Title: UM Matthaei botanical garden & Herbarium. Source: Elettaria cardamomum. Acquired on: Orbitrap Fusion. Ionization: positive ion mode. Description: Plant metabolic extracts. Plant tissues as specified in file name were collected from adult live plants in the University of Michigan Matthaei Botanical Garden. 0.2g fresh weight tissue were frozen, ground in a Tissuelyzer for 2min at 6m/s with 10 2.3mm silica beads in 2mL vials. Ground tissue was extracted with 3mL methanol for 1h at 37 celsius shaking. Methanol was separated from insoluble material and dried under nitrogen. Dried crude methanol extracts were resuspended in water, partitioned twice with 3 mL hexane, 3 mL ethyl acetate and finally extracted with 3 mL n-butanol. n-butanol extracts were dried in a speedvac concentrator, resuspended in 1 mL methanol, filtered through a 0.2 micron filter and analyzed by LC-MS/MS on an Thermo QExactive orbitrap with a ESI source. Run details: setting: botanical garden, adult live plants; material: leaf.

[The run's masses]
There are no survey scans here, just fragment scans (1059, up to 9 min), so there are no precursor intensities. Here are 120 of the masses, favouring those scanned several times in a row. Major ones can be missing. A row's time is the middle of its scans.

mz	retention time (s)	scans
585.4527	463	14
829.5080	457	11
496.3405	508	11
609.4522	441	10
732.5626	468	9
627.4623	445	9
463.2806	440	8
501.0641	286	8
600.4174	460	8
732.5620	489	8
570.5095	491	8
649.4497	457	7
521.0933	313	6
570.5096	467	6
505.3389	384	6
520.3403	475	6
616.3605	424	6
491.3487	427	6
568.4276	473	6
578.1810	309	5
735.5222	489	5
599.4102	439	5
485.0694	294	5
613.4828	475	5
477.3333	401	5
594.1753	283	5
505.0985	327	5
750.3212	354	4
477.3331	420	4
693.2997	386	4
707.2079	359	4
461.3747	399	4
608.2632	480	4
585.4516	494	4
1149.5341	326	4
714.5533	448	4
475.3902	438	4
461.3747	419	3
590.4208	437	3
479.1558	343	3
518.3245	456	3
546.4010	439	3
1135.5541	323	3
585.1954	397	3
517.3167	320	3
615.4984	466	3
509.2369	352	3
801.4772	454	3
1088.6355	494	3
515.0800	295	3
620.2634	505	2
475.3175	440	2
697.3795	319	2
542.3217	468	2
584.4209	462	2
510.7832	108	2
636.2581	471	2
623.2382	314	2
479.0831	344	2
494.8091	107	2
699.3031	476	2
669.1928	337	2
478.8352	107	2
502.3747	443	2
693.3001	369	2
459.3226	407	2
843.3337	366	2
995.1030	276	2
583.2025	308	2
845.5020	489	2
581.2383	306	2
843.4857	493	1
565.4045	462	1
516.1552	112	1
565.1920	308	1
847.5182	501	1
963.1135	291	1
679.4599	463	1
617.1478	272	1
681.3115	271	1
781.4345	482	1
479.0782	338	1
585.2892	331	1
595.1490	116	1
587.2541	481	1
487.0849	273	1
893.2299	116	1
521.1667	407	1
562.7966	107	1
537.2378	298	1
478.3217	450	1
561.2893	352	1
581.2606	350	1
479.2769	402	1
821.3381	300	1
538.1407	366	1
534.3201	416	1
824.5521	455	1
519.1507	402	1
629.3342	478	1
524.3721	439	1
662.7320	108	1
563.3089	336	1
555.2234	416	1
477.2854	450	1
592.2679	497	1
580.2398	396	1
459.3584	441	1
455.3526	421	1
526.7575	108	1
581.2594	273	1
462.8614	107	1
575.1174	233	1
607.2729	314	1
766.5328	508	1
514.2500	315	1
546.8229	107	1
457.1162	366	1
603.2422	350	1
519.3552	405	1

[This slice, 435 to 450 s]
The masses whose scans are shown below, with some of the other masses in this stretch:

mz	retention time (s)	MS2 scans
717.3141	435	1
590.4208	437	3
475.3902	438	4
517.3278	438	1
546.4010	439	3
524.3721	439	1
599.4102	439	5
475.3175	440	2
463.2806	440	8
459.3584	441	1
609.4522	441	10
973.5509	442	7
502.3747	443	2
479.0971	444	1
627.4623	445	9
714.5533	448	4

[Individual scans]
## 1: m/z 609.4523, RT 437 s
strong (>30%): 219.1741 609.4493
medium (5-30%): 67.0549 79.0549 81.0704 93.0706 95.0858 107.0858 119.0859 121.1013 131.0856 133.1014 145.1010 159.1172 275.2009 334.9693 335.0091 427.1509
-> Best ion formula, uncertain: C39H61O5+.
Peak assignments: 609.4493 C39H61O5+ (precursor) | 275.2009 C18H27O2+ | 219.1741 C15H23O+ | 159.1172 C12H15+ | 145.1010 C11H13+ | 133.1014 C10H13+ | 131.0856 C10H11+ | 121.1013 C9H13+ | 119.0859 C9H11+ | 107.0858 C8H11+ | 95.0858 C7H11+ | 93.0706 C7H9+ | 81.0704 C6H9+ | 79.0549 C6H7+ | 67.0549 C5H7+

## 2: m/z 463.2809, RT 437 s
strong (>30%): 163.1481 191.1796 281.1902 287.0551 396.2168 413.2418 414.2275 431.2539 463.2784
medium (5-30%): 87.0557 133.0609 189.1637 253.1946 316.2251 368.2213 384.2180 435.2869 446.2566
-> Likely formula C25H38N2O6 ([M+H]+, ion C25H39N2O6+). Estimated probability 0.77.
Peak assignments: 463.2784 C25H39N2O6+ (precursor) | 435.2869 C24H39N2O5+ loss of CO | 431.2539 C24H35N2O5+ loss of CH4O | 414.2275 C24H32NO5+ | 413.2418 C24H33N2O4+ | 396.2168 C24H30NO4+ | 384.2180 C23H30NO4+ | 368.2213 C23H30NO3+ | 281.1902 C20H25O+ | 253.1946 C19H25+ | 191.1796 C14H23+ | 189.1637 C14H21+ | 163.1481 C12H19+ | 133.0609 C4H9N2O3+ | 87.0557 C3H7N2O+

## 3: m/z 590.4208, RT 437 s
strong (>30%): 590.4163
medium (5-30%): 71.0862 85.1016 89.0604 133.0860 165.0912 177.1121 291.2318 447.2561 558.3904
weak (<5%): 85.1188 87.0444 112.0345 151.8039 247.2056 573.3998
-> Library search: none. Ranked ion formulas (unconfirmed): C31H61NO7P+, score 0.14. By mass alone: 89.0604 C4H9O2+, 87.0444 C4H7O2+, 85.1016 C6H13+, 71.0862 C5H11+.

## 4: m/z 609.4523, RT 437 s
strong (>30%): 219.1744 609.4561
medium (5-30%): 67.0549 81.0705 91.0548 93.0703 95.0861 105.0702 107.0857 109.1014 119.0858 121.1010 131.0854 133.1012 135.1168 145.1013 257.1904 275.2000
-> Best ion formula, uncertain: C39H61O5+.
Peak assignments: 609.4561 C39H61O5+ (precursor) | 275.2000 C18H27O2+ | 257.1904 C18H25O+ | 219.1744 C15H23O+ | 145.1013 C11H13+ | 135.1168 C10H15+ | 133.1012 C10H13+ | 131.0854 C10H11+ | 121.1010 C9H13+ | 119.0858 C9H11+ | 109.1014 C8H13+ | 107.0857 C8H11+ | 105.0702 C8H9+ | 95.0861 C7H11+ | 93.0703 C7H9+ | 91.0548 C7H7+ | 81.0705 C6H9+ | 67.0549 C5H7+

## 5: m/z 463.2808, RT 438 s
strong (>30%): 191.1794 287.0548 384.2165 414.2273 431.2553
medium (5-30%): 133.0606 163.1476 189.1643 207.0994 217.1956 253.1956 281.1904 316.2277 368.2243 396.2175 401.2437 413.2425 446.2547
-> Likely formula C25H38N2O6 ([M+H]+, ion C25H39N2O6+). Estimated probability 0.76.
Peak assignments: 446.2547 C25H36NO6+ loss of NH3 | 431.2553 C24H35N2O5+ loss of CH4O | 414.2273 C24H32NO5+ | 413.2425 C24H33N2O4+ | 401.2437 C23H33N2O4+ loss of C2H6O2 | 396.2175 C24H30NO4+ | 384.2165 C23H30NO4+ | 368.2243 C23H30NO3+ | 316.2277 C20H30NO2+ | 281.1904 C20H25O+ | 253.1956 C19H25+ | 217.1956 C16H25+ | 191.1794 C14H23+ | 189.1643 C14H21+ | 163.1476 C12H19+ | 133.0606 C4H9N2O3+

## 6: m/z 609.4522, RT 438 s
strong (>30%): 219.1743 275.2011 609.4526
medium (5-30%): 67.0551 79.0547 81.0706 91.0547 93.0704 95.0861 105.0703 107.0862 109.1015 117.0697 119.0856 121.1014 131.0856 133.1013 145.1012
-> Best ion formula, uncertain: C39H61O5+.
Peak assignments: 609.4526 C39H61O5+ (precursor) | 275.2011 C18H27O2+ | 219.1743 C15H23O+ | 145.1012 C11H13+ | 133.1013 C10H13+ | 131.0856 C10H11+ | 121.1014 C9H13+ | 119.0856 C9H11+ | 117.0697 C9H9+ | 109.1015 C8H13+ | 107.0862 C8H11+ | 105.0703 C8H9+ | 95.0861 C7H11+ | 93.0704 C7H9+ | 91.0547 C7H7+ | 81.0706 C6H9+ | 79.0547 C6H7+ | 67.0551 C5H7+

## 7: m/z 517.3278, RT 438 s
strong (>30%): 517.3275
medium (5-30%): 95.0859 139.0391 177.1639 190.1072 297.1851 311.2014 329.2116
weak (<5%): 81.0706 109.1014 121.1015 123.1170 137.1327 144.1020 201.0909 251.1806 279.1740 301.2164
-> Best ion formula, uncertain: C29H45N2O6+. Estimated probability 0.82.
Structure candidates for C29H46N2O7 [M+H-H2O]+, most likely first: 38% C=C1C(=O)C23C(OC)CC4C(C)(C)CCCC4(COC(C)=O)C2C(O)CC1C3OC(=O)C(N)CCCCN | 62% other
Peak assignments: 517.3275 C29H45N2O6+ (precursor) | 329.2116 C21H29O3+ | 311.2014 C21H27O2+ | 301.2164 C20H29O2+ | 297.1851 C20H25O2+ | 279.1740 C20H23O+ | 251.1806 C19H23+ | 201.0909 C13H13O2+ | 190.1072 C8H16NO4+ | 177.1639 C13H21+ | 144.1020 C7H14NO2+ | 139.0391 C7H7O3+ | 137.1327 C10H17+ | 123.1170 C9H15+ | 121.1015 C9H13+ | 109.1014 C8H13+ | 95.0859 C7H11+ | 81.0706 C6H9+

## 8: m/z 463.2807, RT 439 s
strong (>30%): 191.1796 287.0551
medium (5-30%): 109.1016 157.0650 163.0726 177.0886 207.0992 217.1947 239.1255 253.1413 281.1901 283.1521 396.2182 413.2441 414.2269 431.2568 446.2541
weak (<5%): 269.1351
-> Best ion formula, uncertain: C25H39N2O6+. This scan alone may not settle the call.

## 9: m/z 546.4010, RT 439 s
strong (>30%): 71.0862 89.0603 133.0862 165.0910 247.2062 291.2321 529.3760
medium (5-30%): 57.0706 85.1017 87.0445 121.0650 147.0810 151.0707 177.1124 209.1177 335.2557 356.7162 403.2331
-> [M+NH4]+ of C29H52O8; best candidate, uncertain: CCCCCCCCCc1ccc(OCCOCCOCCOCCOCCOCCOCCO)cc1. Estimated probability 0.55.
Structure candidates for C29H52O8 [M+NH4]+, most likely first: 55% CCCCCCCCCc1ccc(OCCOCCOCCOCCOCCOCCOCCO)cc1 | 9% CCCCCCC(C)(C)c1ccc(OCCOCCOCCOCCOCCOCCOCCO)cc1 | 4% CCC(C)CCC(CC)c1ccc(OCCOCCOCCOCCOCCOCCOCCO)cc1 | 32% other
Peak assignments: 529.3760 C29H53O8+ loss of NH3 | 403.2331 C20H35O8+ | 291.2321 C19H31O2+ | 247.2062 C17H27O+ | 209.1177 C12H17O3+ | 165.0910 C10H13O2+ | 147.0810 C10H11O+ | 121.0650 C8H9O+ | 87.0445 C4H7O2+ | 85.1017 C6H13+ | 71.0862 C5H11+ | 57.0706 C4H9+

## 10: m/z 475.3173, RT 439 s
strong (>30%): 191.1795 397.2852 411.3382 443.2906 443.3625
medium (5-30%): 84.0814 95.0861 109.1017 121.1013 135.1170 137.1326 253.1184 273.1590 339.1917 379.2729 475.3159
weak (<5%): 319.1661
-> Best ion formula, uncertain: C27H43N2O5+. Estimated probability 0.63.
Peak assignments: 475.3159 C27H43N2O5+ (precursor) | 443.2906 C26H39N2O4+ loss of CH4O | 397.2852 C25H37N2O2+ loss of C2H6O3 | 379.2729 C25H35N2O+ | 339.1917 C17H27N2O5+ | 319.1661 C17H23N2O4+ | 273.1590 C16H21N2O2+ | 253.1184 C12H17N2O4+ | 191.1795 C14H23+ | 137.1326 C10H17+ | 135.1170 C10H15+ | 121.1013 C9H13+ | 109.1017 C8H13+ | 95.0861 C7H11+ | 84.0814 C5H10N+

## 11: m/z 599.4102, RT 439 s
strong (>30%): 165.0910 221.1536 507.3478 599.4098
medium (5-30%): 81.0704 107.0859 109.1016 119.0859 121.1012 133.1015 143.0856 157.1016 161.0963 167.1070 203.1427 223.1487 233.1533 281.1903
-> Composition C40H55O4+; not identified further. Estimated probability 0.95. Likely class: Prenol lipids.
Peak assignments: 599.4098 C40H55O4+ (precursor) | 507.3478 C33H47O4+ loss of C7H8 | 281.1903 C20H25O+ | 233.1533 C15H21O2+ | 223.1487 C17H19+ | 221.1536 C14H21O2+ | 203.1427 C14H19O+ | 167.1070 C10H15O2+ | 165.0910 C10H13O2+ | 161.0963 C11H13O+ | 157.1016 C12H13+ | 143.0856 C11H11+ | 133.1015 C10H13+ | 121.1012 C9H13+ | 119.0859 C9H11+ | 109.1016 C8H13+ | 107.0859 C8H11+ | 81.0704 C6H9+

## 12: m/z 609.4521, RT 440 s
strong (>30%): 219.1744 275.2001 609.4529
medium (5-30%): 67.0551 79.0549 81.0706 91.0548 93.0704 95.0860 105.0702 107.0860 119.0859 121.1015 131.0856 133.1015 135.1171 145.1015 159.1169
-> Best ion formula, uncertain: C39H61O5+.
Peak assignments: 609.4529 C39H61O5+ (precursor) | 275.2001 C18H27O2+ | 219.1744 C15H23O+ | 159.1169 C12H15+ | 145.1015 C11H13+ | 135.1171 C10H15+ | 133.1015 C10H13+ | 131.0856 C10H11+ | 121.1015 C9H13+ | 119.0859 C9H11+ | 107.0860 C8H11+ | 105.0702 C8H9+ | 95.0860 C7H11+ | 93.0704 C7H9+ | 91.0548 C7H7+ | 81.0706 C6H9+ | 79.0549 C6H7+ | 67.0551 C5H7+

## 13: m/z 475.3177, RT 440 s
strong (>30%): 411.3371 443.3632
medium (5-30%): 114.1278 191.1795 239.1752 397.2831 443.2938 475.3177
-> Composition C30H44NaO3+; not identified further. This ion alone may not settle the call. Some main peaks are unassigned, so the spectrum may be mixed.

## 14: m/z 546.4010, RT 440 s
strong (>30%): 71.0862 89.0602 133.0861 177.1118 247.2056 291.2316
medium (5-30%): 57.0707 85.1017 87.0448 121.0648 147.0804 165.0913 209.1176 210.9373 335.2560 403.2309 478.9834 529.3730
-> [M+NH4]+ of C29H52O8; a weak lead is CCCCCCCCCc1ccc(OCCOCCOCCOCCOCCOCCOCCO)cc1 or something close to it. Estimated probability 0.52.
Structure candidates for C29H52O8 [M+NH4]+, most likely first: 22% CCCCCCCCCc1ccc(OCCOCCOCCOCCOCCOCCOCCO)cc1 | 18% CCCCCCC(C)(C)c1ccc(OCCOCCOCCOCCOCCOCCOCCO)cc1 | 60% other
Peak assignments: 529.3730 C29H53O8+ loss of NH3 | 291.2316 C19H31O2+ | 247.2056 C17H27O+ | 209.1176 C12H17O3+ | 165.0913 C10H13O2+ | 147.0804 C10H11O+ | 121.0648 C8H9O+ | 87.0448 C4H7O2+ | 85.1017 C6H13+ | 71.0862 C5H11+ | 57.0707 C4H9+

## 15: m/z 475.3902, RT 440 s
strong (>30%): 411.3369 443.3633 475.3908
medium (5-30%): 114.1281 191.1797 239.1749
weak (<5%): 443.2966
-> Likely formula C29H50N2O3 ([M+H]+, ion C29H51N2O3+). Estimated probability 0.71.
Peak assignments: 475.3908 C29H51N2O3+ (precursor) | 443.3633 C28H47N2O2+ loss of CH4O | 411.3369 C27H43N2O+ | 239.1749 C13H23N2O2+ | 191.1797 C14H23+ | 114.1281 C7H16N+

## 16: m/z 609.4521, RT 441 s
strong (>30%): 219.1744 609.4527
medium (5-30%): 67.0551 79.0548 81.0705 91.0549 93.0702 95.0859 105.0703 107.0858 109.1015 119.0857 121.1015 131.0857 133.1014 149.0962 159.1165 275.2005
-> Best ion formula, uncertain: C39H61O5+.
Peak assignments: 609.4527 C39H61O5+ (precursor) | 275.2005 C18H27O2+ | 219.1744 C15H23O+ | 159.1165 C12H15+ | 149.0962 C10H13O+ | 133.1014 C10H13+ | 131.0857 C10H11+ | 121.1015 C9H13+ | 119.0857 C9H11+ | 109.1015 C8H13+ | 107.0858 C8H11+ | 105.0703 C8H9+ | 95.0859 C7H11+ | 93.0702 C7H9+ | 91.0549 C7H7+ | 81.0705 C6H9+ | 79.0548 C6H7+ | 67.0551 C5H7+

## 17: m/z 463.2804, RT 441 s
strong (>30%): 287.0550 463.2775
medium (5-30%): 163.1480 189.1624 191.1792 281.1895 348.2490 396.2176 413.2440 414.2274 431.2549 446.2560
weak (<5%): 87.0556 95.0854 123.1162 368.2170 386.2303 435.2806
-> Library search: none. No confident formula. Precursor loses NH3 to 446.2560, CH4O to 431.2549. By mass alone: 163.1480 C12H19+, 123.1162 C9H15+, 95.0854 C7H11+, 87.0556 C3H7N2O+.

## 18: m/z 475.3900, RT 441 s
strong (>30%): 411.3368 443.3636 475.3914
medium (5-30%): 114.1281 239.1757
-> Likely formula C29H50N2O3 ([M+H]+, ion C29H51N2O3+). Estimated probability 0.71.
Peak assignments: 475.3914 C29H51N2O3+ (precursor) | 443.3636 C28H47N2O2+ loss of CH4O | 411.3368 C27H43N2O+ | 239.1757 C13H23N2O2+ | 114.1281 C7H16N+

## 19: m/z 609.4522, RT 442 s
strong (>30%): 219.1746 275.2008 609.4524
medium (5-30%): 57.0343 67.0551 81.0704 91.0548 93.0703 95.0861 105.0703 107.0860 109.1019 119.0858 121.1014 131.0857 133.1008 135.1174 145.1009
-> Best ion formula, uncertain: C39H61O5+.
Peak assignments: 609.4524 C39H61O5+ (precursor) | 275.2008 C18H27O2+ | 219.1746 C15H23O+ | 145.1009 C11H13+ | 135.1174 C10H15+ | 133.1008 C10H13+ | 131.0857 C10H11+ | 121.1014 C9H13+ | 119.0858 C9H11+ | 109.1019 C8H13+ | 107.0860 C8H11+ | 105.0703 C8H9+ | 95.0861 C7H11+ | 93.0703 C7H9+ | 91.0548 C7H7+ | 81.0704 C6H9+ | 67.0551 C5H7+ | 57.0343 C3H5O+

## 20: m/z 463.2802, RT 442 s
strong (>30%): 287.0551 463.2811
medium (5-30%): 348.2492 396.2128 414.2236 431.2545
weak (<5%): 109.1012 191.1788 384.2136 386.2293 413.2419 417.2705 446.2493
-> Best ion formula, uncertain: C25H39N2O6+. This scan alone may not settle the call.

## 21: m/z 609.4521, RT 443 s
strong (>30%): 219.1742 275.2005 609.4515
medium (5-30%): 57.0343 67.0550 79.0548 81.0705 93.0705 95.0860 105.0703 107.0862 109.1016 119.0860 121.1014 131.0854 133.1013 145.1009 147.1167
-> Best ion formula, uncertain: C39H61O5+.
Peak assignments: 609.4515 C39H61O5+ (precursor) | 275.2005 C18H27O2+ | 219.1742 C15H23O+ | 147.1167 C11H15+ | 145.1009 C11H13+ | 133.1013 C10H13+ | 131.0854 C10H11+ | 121.1014 C9H13+ | 119.0860 C9H11+ | 109.1016 C8H13+ | 107.0862 C8H11+ | 105.0703 C8H9+ | 95.0860 C7H11+ | 93.0705 C7H9+ | 81.0705 C6H9+ | 79.0548 C6H7+ | 67.0550 C5H7+ | 57.0343 C3H5O+

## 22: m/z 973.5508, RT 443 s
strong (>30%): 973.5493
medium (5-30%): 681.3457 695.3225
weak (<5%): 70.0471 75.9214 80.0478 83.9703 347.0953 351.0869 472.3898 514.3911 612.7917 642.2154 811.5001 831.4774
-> Best ion formula, uncertain: C51H82NaO16+. Estimated probability 0.61.
Peak assignments: 973.5493 C51H82NaO16+ (precursor) | 831.4774 C42H71O16+ | 695.3225 C33H52NaO14+ | 351.0869 C20H15O6+ | 347.0953 C12H20NaO10+

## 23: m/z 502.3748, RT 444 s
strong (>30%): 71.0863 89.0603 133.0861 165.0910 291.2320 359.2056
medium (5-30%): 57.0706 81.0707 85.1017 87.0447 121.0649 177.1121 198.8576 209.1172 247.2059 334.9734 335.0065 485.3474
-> Likely formula C27H48O7 ([M+NH4]+, ion C27H52NO7+). Estimated probability 0.96. Likely class: Benzene and substituted derivatives.
Structure candidates for C27H48O7 [M+NH4]+, most likely first: 21% CCCCCCC(C)(C)c1ccc(OCCOCCOCCOCCOCCOCCO)cc1 | 14% CCCCCCCCCc1ccc(OCCOCCOCCOCCOCCOCCO)cc1 | 65% other
Peak assignments: 485.3474 C27H49O7+ loss of NH3 | 359.2056 C18H31O7+ | 247.2059 C17H27O+ | 209.1172 C12H17O3+ | 165.0910 C10H13O2+ | 121.0649 C8H9O+ | 87.0447 C4H7O2+ | 85.1017 C6H13+ | 81.0707 C6H9+ | 71.0863 C5H11+ | 57.0706 C4H9+

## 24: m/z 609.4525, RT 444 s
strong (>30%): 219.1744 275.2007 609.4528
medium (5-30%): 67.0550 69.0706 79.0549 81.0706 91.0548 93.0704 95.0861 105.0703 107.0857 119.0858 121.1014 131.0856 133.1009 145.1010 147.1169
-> Best ion formula, uncertain: C39H61O5+.
Peak assignments: 609.4528 C39H61O5+ (precursor) | 275.2007 C18H27O2+ | 219.1744 C15H23O+ | 147.1169 C11H15+ | 145.1010 C11H13+ | 133.1009 C10H13+ | 131.0856 C10H11+ | 121.1014 C9H13+ | 119.0858 C9H11+ | 107.0857 C8H11+ | 105.0703 C8H9+ | 95.0861 C7H11+ | 93.0704 C7H9+ | 91.0548 C7H7+ | 81.0706 C6H9+ | 79.0549 C6H7+ | 69.0706 C5H9+ | 67.0550 C5H7+

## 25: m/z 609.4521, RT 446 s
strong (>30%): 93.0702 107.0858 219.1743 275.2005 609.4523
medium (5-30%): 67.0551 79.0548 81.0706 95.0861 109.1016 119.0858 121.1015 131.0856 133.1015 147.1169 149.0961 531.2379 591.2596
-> Best ion formula, uncertain: C39H61O5+.
Peak assignments: 609.4523 C39H61O5+ (precursor) | 275.2005 C18H27O2+ | 219.1743 C15H23O+ | 149.0961 C10H13O+ | 147.1169 C11H15+ | 133.1015 C10H13+ | 131.0856 C10H11+ | 121.1015 C9H13+ | 119.0858 C9H11+ | 109.1016 C8H13+ | 107.0858 C8H11+ | 95.0861 C7H11+ | 93.0702 C7H9+ | 81.0706 C6H9+ | 79.0548 C6H7+ | 67.0551 C5H7+

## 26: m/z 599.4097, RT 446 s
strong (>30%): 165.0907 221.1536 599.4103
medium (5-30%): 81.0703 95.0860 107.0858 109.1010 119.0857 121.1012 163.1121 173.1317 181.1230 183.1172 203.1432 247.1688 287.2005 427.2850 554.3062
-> Best ion formula, uncertain: C40H55O4+. Estimated probability 0.81.
Peak assignments: 599.4103 C40H55O4+ (precursor) | 427.2850 C27H39O4+ | 287.2005 C19H27O2+ | 247.1688 C16H23O2+ | 221.1536 C14H21O2+ | 203.1432 C14H19O+ | 183.1172 C14H15+ | 181.1230 C11H17O2+ | 173.1317 C13H17+ | 165.0907 C10H13O2+ | 163.1121 C11H15O+ | 121.1012 C9H13+ | 119.0857 C9H11+ | 109.1010 C8H13+ | 107.0858 C8H11+ | 95.0860 C7H11+ | 81.0703 C6H9+

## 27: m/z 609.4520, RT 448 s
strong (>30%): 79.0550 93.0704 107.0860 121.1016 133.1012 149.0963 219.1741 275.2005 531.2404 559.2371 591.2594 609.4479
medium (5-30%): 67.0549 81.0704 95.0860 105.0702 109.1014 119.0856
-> Best ion formula, uncertain: C39H61O5+. Estimated probability 0.67.
Peak assignments: 609.4479 C39H61O5+ (precursor) | 275.2005 C18H27O2+ | 219.1741 C15H23O+ | 149.0963 C10H13O+ | 133.1012 C10H13+ | 121.1016 C9H13+ | 119.0856 C9H11+ | 109.1014 C8H13+ | 107.0860 C8H11+ | 105.0702 C8H9+ | 95.0860 C7H11+ | 93.0704 C7H9+ | 81.0704 C6H9+ | 79.0550 C6H7+ | 67.0549 C5H7+

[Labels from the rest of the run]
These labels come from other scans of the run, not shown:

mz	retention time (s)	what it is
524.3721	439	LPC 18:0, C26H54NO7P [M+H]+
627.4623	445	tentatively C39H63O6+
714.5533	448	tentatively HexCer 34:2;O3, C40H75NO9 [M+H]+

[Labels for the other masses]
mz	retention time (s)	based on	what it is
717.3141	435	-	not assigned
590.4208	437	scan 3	not assigned
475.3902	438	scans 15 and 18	probably C29H50N2O3 [M+H]+
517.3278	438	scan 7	tentatively C29H45N2O6+
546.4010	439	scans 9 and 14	tentatively CCCCCCCCCc1ccc(OCCOCCOCCOCCOCCOCCOCCO)cc1, C29H52O8 [M+NH4]+, usually a lab contaminant
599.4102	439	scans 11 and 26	C40H55O4+
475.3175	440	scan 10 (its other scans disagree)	tentatively C27H43N2O5+
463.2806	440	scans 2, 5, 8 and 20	probably C25H38N2O6 [M+H]+
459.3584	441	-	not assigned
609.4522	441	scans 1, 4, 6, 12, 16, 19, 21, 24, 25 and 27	tentatively C39H61O5+
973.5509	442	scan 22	tentatively C51H82NaO16+
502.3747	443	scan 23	probably C27H48O7 [M+NH4]+
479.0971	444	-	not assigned